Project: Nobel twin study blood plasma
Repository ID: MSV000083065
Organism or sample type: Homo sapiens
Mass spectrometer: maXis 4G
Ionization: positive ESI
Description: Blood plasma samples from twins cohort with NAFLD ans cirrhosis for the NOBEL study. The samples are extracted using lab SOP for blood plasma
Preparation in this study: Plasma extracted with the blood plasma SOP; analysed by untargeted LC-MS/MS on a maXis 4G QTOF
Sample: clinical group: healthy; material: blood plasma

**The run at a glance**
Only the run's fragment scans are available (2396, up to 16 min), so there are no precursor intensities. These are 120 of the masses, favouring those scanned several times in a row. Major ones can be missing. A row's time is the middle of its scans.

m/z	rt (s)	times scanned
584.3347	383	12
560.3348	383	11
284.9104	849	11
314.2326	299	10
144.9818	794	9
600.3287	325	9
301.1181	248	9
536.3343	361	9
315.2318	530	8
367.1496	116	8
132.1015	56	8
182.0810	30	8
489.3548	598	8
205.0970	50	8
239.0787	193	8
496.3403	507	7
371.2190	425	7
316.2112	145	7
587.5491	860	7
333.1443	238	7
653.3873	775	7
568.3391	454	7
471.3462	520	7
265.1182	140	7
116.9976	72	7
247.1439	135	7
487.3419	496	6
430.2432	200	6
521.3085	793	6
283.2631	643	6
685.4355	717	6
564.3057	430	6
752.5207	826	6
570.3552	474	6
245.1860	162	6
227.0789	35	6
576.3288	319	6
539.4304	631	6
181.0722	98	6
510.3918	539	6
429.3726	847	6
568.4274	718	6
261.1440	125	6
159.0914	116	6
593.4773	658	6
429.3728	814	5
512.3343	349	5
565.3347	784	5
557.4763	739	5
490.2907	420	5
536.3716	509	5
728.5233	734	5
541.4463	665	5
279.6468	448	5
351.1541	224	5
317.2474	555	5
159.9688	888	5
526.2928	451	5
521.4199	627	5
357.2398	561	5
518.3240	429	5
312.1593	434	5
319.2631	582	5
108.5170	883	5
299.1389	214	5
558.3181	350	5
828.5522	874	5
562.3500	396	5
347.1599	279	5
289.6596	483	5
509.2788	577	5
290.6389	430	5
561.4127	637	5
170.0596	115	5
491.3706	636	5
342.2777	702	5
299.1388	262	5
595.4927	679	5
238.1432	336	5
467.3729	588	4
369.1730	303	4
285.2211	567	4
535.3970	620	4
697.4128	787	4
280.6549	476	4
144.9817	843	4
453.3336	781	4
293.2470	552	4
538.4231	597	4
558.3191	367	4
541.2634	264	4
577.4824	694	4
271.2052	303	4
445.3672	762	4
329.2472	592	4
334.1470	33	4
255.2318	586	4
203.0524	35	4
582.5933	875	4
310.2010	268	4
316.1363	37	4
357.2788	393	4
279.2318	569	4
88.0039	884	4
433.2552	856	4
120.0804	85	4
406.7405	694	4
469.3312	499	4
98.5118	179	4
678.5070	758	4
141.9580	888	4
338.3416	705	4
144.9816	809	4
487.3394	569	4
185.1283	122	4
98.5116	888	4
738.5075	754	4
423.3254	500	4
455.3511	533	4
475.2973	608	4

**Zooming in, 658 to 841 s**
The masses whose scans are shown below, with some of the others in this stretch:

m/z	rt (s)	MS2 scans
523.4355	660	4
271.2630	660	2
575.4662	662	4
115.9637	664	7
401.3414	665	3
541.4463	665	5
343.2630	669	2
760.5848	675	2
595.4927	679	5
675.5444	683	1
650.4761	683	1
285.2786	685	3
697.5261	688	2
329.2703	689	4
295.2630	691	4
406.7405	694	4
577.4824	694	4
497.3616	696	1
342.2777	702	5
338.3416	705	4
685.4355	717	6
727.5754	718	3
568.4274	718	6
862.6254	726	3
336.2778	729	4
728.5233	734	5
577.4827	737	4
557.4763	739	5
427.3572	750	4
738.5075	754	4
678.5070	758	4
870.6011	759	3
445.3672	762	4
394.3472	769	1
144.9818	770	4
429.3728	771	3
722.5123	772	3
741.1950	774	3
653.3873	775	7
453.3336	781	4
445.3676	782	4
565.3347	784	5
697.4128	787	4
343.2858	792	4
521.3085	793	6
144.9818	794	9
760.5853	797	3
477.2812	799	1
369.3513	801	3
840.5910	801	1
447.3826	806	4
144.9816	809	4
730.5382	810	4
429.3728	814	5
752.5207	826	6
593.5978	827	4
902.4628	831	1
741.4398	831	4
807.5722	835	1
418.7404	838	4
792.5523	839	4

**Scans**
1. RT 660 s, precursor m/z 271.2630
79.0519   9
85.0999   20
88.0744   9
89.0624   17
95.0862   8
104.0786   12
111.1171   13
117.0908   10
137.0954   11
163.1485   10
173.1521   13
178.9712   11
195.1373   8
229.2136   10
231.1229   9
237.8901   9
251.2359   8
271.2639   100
C17H35O2+; most likely C17H34O2 as [M+H]+. No structure assigned.

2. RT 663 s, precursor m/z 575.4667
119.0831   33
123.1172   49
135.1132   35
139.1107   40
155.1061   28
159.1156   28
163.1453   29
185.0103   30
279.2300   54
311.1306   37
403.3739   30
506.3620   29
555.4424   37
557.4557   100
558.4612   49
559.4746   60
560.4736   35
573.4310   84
The ion is C36H63O5+. Some main peaks are unassigned, so the spectrum may be mixed.

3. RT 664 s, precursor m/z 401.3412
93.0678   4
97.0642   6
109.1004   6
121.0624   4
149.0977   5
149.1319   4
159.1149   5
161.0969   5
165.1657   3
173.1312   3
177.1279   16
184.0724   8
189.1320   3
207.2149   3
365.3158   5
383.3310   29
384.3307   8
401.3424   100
The ion is C27H45O2+. Likely class: Steroids and steroid derivatives.
Assigned peaks: 97.0642 C6H9O+; 109.1004 C8H13+; 149.1319 C11H17+; 173.1312 C13H17+; 177.1279 C12H17O+; 383.3310 C27H43O+ (loss of H2O); 401.3424 C27H45O2+ precursor
Ranked candidates for C27H44O2 [M+H]+: 0.25 alfacalcidol, C=C1C(=CC=C2CCCC3(C)C2CCC3C(C)CCCC(C)C)CC(O)CC1O; 0.08 7-alpha-hydroxy-4-cholesten-3-one, CC(C)CCCC(C)C1CCC2C3C(O)CC4=CC(=O)CCC4(C)C3CCC12C; 0.07 7-Dehydrocholesterol 5,6-oxide, CC(C)CCCC(C)C1CCC2C3=CC4OC45CC(O)CCC5(C)C3CCC21C; 0.04 7alpha-Hydroxy-4-cholesten-3-one, CC(C)CCCC(C)C1CCC2C3C(O)C=C4CC(=O)CCC4(C)C3CCC12C; 0.56 other

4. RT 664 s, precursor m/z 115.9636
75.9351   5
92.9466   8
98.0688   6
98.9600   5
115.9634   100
Likely inorganic or metal-containing ion.

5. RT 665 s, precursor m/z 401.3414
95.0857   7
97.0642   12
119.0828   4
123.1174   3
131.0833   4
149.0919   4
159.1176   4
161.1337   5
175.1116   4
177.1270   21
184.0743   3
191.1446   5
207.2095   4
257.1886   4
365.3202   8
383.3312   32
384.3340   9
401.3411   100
[M+H]+ of C27H44O2; best candidate, uncertain: 7-alpha-hydroxy-4-cholesten-3-one, CC(C)CCCC(C)C1CCC2C3C(O)CC4=CC(=O)CCC4(C)C3CCC12C. Likely class: Steroids and steroid derivatives.
Assigned peaks: 95.0857 C7H11+; 97.0642 C6H9O+; 123.1174 C9H15+; 175.1116 C12H15O+; 177.1270 C12H17O+; 207.2095 C15H27+; 257.1886 C18H25O+; 365.3202 C27H41+ (loss of 2 H2O); 383.3312 C27H43O+ (loss of H2O); 401.3411 C27H45O2+ precursor
Ranked candidates for C27H44O2 [M+H]+: 0.50 7-alpha-hydroxy-4-cholesten-3-one, CC(C)CCCC(C)C1CCC2C3C(O)CC4=CC(=O)CCC4(C)C3CCC12C; 0.08 CC(C)CCCC(C)C1CC(O)C2C3CC=C4CC(=O)CCC4(C)C3CCC12C; 0.06 CC(C)CCCC(C)C1CCC2C3CC(O)C4=CC(=O)CCC4(C)C3CCC12C; 0.05 CC(C)CCCC(C)C1CCC2C3CCC4=CC(=O)CCC4(C)C3C(O)CC12C; 0.04 CC(C)CCCC(C)C1CCC2C3CCC4=CC(=O)CC(O)C4(C)C3CCC12C; 0.27 other

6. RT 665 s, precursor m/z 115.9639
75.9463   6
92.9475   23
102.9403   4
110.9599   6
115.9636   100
Likely inorganic or metal-containing ion.

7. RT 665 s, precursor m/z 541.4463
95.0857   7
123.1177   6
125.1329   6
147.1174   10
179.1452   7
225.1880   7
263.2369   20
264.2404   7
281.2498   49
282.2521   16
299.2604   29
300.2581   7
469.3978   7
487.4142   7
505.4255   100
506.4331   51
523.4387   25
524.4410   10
C32H61O6+; most likely C32H60O6 as [M+H]+. No structure assigned. This scan alone may not settle the call.
Assigned peaks: 95.0857 C7H11+; 125.1329 C9H17+; 263.2369 C18H31O+; 487.4142 C32H55O3+ (loss of 3 H2O); 505.4255 C32H57O4+ (loss of 2 H2O); 506.4331 C32H58O4+•

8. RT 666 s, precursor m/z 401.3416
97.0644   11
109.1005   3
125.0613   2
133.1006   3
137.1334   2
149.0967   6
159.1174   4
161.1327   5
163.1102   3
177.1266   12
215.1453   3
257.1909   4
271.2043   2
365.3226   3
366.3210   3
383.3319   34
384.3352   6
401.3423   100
The ion is C27H45O2+. This scan alone may not settle the call.

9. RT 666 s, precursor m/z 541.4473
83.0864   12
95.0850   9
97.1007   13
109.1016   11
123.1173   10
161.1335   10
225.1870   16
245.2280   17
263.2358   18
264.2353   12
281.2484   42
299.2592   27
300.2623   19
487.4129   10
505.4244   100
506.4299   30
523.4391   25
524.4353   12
Tentative composition C32H61O6+. This scan alone may not settle the call.

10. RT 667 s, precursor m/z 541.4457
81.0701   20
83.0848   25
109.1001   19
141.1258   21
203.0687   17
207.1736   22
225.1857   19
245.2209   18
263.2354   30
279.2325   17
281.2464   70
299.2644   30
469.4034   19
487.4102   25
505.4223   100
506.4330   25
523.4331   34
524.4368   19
C32H61O6+; most likely C32H60O6 as [M+H]+. No structure assigned.
Assigned peaks: 81.0701 C6H9+; 83.0848 C6H11+; 109.1001 C8H13+; 207.1736 C14H23O+; 263.2354 C18H31O+; 281.2464 C18H33O2+; 469.4034 C32H53O2+; 505.4223 C32H57O4+ (loss of 2 H2O); 506.4330 C32H58O4+•; 523.4331 C32H59O5+ (loss of H2O)

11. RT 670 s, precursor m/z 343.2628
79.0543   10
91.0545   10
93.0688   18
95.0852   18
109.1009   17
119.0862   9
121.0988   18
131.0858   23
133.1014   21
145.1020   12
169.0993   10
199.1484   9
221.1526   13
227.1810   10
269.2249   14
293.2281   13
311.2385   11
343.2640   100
The ion is C23H35O2+.
Assigned peaks: 79.0543 C6H7+; 91.0545 C7H7+; 93.0688 C7H9+; 95.0852 C7H11+; 109.1009 C8H13+; 119.0862 C9H11+; 131.0858 C10H11+; 133.1014 C10H13+; 199.1484 C15H19+; 221.1526 C14H21O2+; 269.2249 C20H29+ (loss of C3H6O2); 343.2640 C23H35O2+ precursor

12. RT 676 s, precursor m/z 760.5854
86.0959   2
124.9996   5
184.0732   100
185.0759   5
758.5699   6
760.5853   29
Level 3: PC 34:1 | C42H82NO8P | [M+H]+.
Assigned peaks: 124.9996 C2H6O4P+; 184.0732 C5H15NO4P+; 760.5853 C42H83NO8P+ precursor

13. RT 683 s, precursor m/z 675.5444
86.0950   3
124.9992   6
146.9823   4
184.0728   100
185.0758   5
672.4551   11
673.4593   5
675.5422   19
C37H76N2O6P+; most likely C37H75N2O6P as [M+H]+. No structure assigned.
Assigned peaks: 124.9992 C2H6O4P+; 184.0728 C5H15NO4P+; 675.5422 C37H76N2O6P+ precursor

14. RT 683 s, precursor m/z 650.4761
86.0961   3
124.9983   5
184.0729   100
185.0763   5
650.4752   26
phosphatidylcholine; PC 26:0; C34H68NO8P; [M+H]+.
Assigned peaks: 184.0729 C5H15NO4P+; 650.4752 C34H69NO8P+ precursor

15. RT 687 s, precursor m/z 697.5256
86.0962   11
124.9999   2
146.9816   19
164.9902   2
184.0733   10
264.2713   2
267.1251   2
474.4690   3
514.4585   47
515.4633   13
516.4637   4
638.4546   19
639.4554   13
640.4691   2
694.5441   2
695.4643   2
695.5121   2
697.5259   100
Appears at about the same time as scan 13, and together they fit one molecule, C37H75N2O6P, as [M+H]+ there and [M+Na]+ here. Lipid SM 32:1;O2 (C37H75N2O6P, [M+Na]+); chains and positions are not fixed.
Assigned peaks: 86.0962 C5H12N+; 146.9816 C2H5NaO4P+; 697.5259 C37H75N2NaO6P+ precursor

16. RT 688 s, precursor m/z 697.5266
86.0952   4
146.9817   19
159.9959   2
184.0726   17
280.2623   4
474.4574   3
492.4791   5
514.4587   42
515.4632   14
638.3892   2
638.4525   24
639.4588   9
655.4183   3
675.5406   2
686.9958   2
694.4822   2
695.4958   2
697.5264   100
Comes out with scan 13, and the two masses fit one molecule, C37H75N2O6P, as [M+H]+ there and [M+Na]+ here. That would make the ion C37H75N2NaO6P+.
Assigned peaks: 86.0952 C5H12N+; 146.9817 C2H5NaO4P+; 280.2623 C18H34NO+; 638.4525 C34H66NNaO6P+ (loss of C3H9N); 697.5264 C37H75N2NaO6P+ precursor

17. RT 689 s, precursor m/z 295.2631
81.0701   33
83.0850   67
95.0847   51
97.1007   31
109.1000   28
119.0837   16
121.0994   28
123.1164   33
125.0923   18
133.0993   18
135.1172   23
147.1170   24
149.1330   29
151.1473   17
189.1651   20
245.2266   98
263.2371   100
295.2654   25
The ion is C19H35O2+. Likely class: Fatty Acyls.
Assigned peaks: 81.0701 C6H9+; 83.0850 C6H11+; 95.0847 C7H11+; 97.1007 C7H13+; 109.1000 C8H13+; 123.1164 C9H15+; 135.1172 C10H15+; 147.1170 C11H15+; 149.1330 C11H17+; 151.1473 C11H19+; 245.2266 C18H29+; 263.2371 C18H31O+ (loss of CH4O); 295.2654 C19H35O2+ precursor

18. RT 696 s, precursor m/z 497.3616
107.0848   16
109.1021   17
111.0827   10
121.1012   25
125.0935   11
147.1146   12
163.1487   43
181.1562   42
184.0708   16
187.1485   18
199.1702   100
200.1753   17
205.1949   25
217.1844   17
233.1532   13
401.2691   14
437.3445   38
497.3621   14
Tentative composition C32H49O4+.

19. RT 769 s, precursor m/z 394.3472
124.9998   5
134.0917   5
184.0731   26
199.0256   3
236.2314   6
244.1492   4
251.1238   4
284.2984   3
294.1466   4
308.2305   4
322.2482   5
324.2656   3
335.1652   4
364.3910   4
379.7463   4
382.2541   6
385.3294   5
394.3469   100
Not annotated.

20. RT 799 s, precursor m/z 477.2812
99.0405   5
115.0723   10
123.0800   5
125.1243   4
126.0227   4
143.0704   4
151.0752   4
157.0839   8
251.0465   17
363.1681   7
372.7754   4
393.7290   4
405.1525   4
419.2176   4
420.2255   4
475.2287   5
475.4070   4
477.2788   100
By mass alone: 151.0752 C9H11O2+, 143.0704 C7H11O3+, 123.0800 C8H11O+.

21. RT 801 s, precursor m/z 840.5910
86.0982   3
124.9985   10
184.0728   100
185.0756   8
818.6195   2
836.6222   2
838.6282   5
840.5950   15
Tentative composition C48H84NNaO7P+. Likely class: Glycerophospholipids. Another ion of the same compound would help confirm this.

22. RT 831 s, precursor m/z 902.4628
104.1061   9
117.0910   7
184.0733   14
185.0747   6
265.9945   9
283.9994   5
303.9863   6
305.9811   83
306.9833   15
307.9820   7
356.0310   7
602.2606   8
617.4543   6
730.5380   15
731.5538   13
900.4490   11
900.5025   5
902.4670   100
By mass alone: 117.0910 C6H13O2+, 104.1061 C5H14NO+.

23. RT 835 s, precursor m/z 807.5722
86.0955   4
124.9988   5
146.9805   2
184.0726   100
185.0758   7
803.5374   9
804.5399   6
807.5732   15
Likely the lipid PC 38:6 (C46H80NO8P, [M+H]+). What was isolated is the M+1 isotope of that ion.

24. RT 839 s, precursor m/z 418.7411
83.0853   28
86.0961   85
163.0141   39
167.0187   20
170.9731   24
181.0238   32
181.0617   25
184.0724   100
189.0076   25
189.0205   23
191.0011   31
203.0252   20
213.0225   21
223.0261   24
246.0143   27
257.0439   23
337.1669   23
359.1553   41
By mass alone: 86.0961 C5H12N+, 83.0853 C6H11+.

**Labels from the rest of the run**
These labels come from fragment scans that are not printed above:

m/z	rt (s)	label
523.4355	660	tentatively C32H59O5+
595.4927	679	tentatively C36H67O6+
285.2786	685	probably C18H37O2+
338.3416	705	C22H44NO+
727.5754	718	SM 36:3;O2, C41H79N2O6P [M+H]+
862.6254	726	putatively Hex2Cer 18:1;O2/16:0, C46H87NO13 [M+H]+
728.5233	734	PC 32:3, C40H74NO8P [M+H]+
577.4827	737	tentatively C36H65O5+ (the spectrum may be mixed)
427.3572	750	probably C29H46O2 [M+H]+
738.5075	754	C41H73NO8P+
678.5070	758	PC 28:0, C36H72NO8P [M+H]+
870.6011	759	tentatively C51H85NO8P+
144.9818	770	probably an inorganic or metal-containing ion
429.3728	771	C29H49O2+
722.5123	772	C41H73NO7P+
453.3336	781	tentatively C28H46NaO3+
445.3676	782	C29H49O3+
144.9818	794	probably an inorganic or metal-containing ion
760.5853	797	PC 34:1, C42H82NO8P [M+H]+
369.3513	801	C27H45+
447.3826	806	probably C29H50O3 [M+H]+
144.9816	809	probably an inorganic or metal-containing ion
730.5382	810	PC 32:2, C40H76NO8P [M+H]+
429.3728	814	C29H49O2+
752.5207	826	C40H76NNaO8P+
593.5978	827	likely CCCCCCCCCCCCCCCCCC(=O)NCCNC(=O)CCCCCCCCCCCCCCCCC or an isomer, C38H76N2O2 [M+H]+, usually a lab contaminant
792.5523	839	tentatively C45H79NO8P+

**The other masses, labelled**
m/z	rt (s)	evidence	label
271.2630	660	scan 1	probably C17H34O2 [M+H]+
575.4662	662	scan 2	probably C36H63O5+ (the spectrum may be mixed)
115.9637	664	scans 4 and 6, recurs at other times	probably an inorganic or metal-containing ion (perhaps background, or a peak's tail)
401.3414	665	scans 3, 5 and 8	tentatively 7-alpha-hydroxy-4-cholesten-3-one, C27H44O2 [M+H]+
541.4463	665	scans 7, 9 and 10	probably C32H60O6 [M+H]+
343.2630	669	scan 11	C23H35O2+
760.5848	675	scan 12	PC 34:1, C42H82NO8P [M+H]+
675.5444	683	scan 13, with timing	probably [M+H]+ of the molecule that gives 697.5261 (SM 32:1;O2)
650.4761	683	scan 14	PC 26:0, C34H68NO8P [M+H]+
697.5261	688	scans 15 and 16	SM 32:1;O2, C37H75N2O6P [M+Na]+
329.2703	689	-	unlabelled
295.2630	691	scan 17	C19H35O2+
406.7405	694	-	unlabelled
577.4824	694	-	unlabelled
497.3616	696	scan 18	tentatively C32H49O4+
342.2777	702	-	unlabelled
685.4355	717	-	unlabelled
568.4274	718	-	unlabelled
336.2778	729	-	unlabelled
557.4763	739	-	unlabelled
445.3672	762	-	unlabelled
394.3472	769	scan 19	unlabelled
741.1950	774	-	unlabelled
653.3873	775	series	likely a PEG-type polymer or detergent, in a series 44.026 Da apart in neutral mass
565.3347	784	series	likely a PEG-type polymer or detergent, in a series 44.026 Da apart in neutral mass
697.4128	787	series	likely a PEG-type polymer or detergent, in a series 44.026 Da apart in neutral mass
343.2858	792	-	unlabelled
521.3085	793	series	likely a PEG-type polymer or detergent, in a series 44.026 Da apart in neutral mass
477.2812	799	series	likely a PEG-type polymer or detergent, in a series 44.026 Da apart in neutral mass
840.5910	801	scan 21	tentatively C48H84NNaO7P+
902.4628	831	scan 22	unlabelled
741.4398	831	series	likely a PEG-type polymer or detergent, in a series 44.026 Da apart in neutral mass
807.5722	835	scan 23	perhaps an isotope peak of C46H81NO8P+
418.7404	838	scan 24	unlabelled

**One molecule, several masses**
- At 688 s, 2 masses probably come from one molecule, SM 32:1;O2 (C37H75N2O6P): 697.5261 [M+Na]+ and 675.5444 [M+H]+.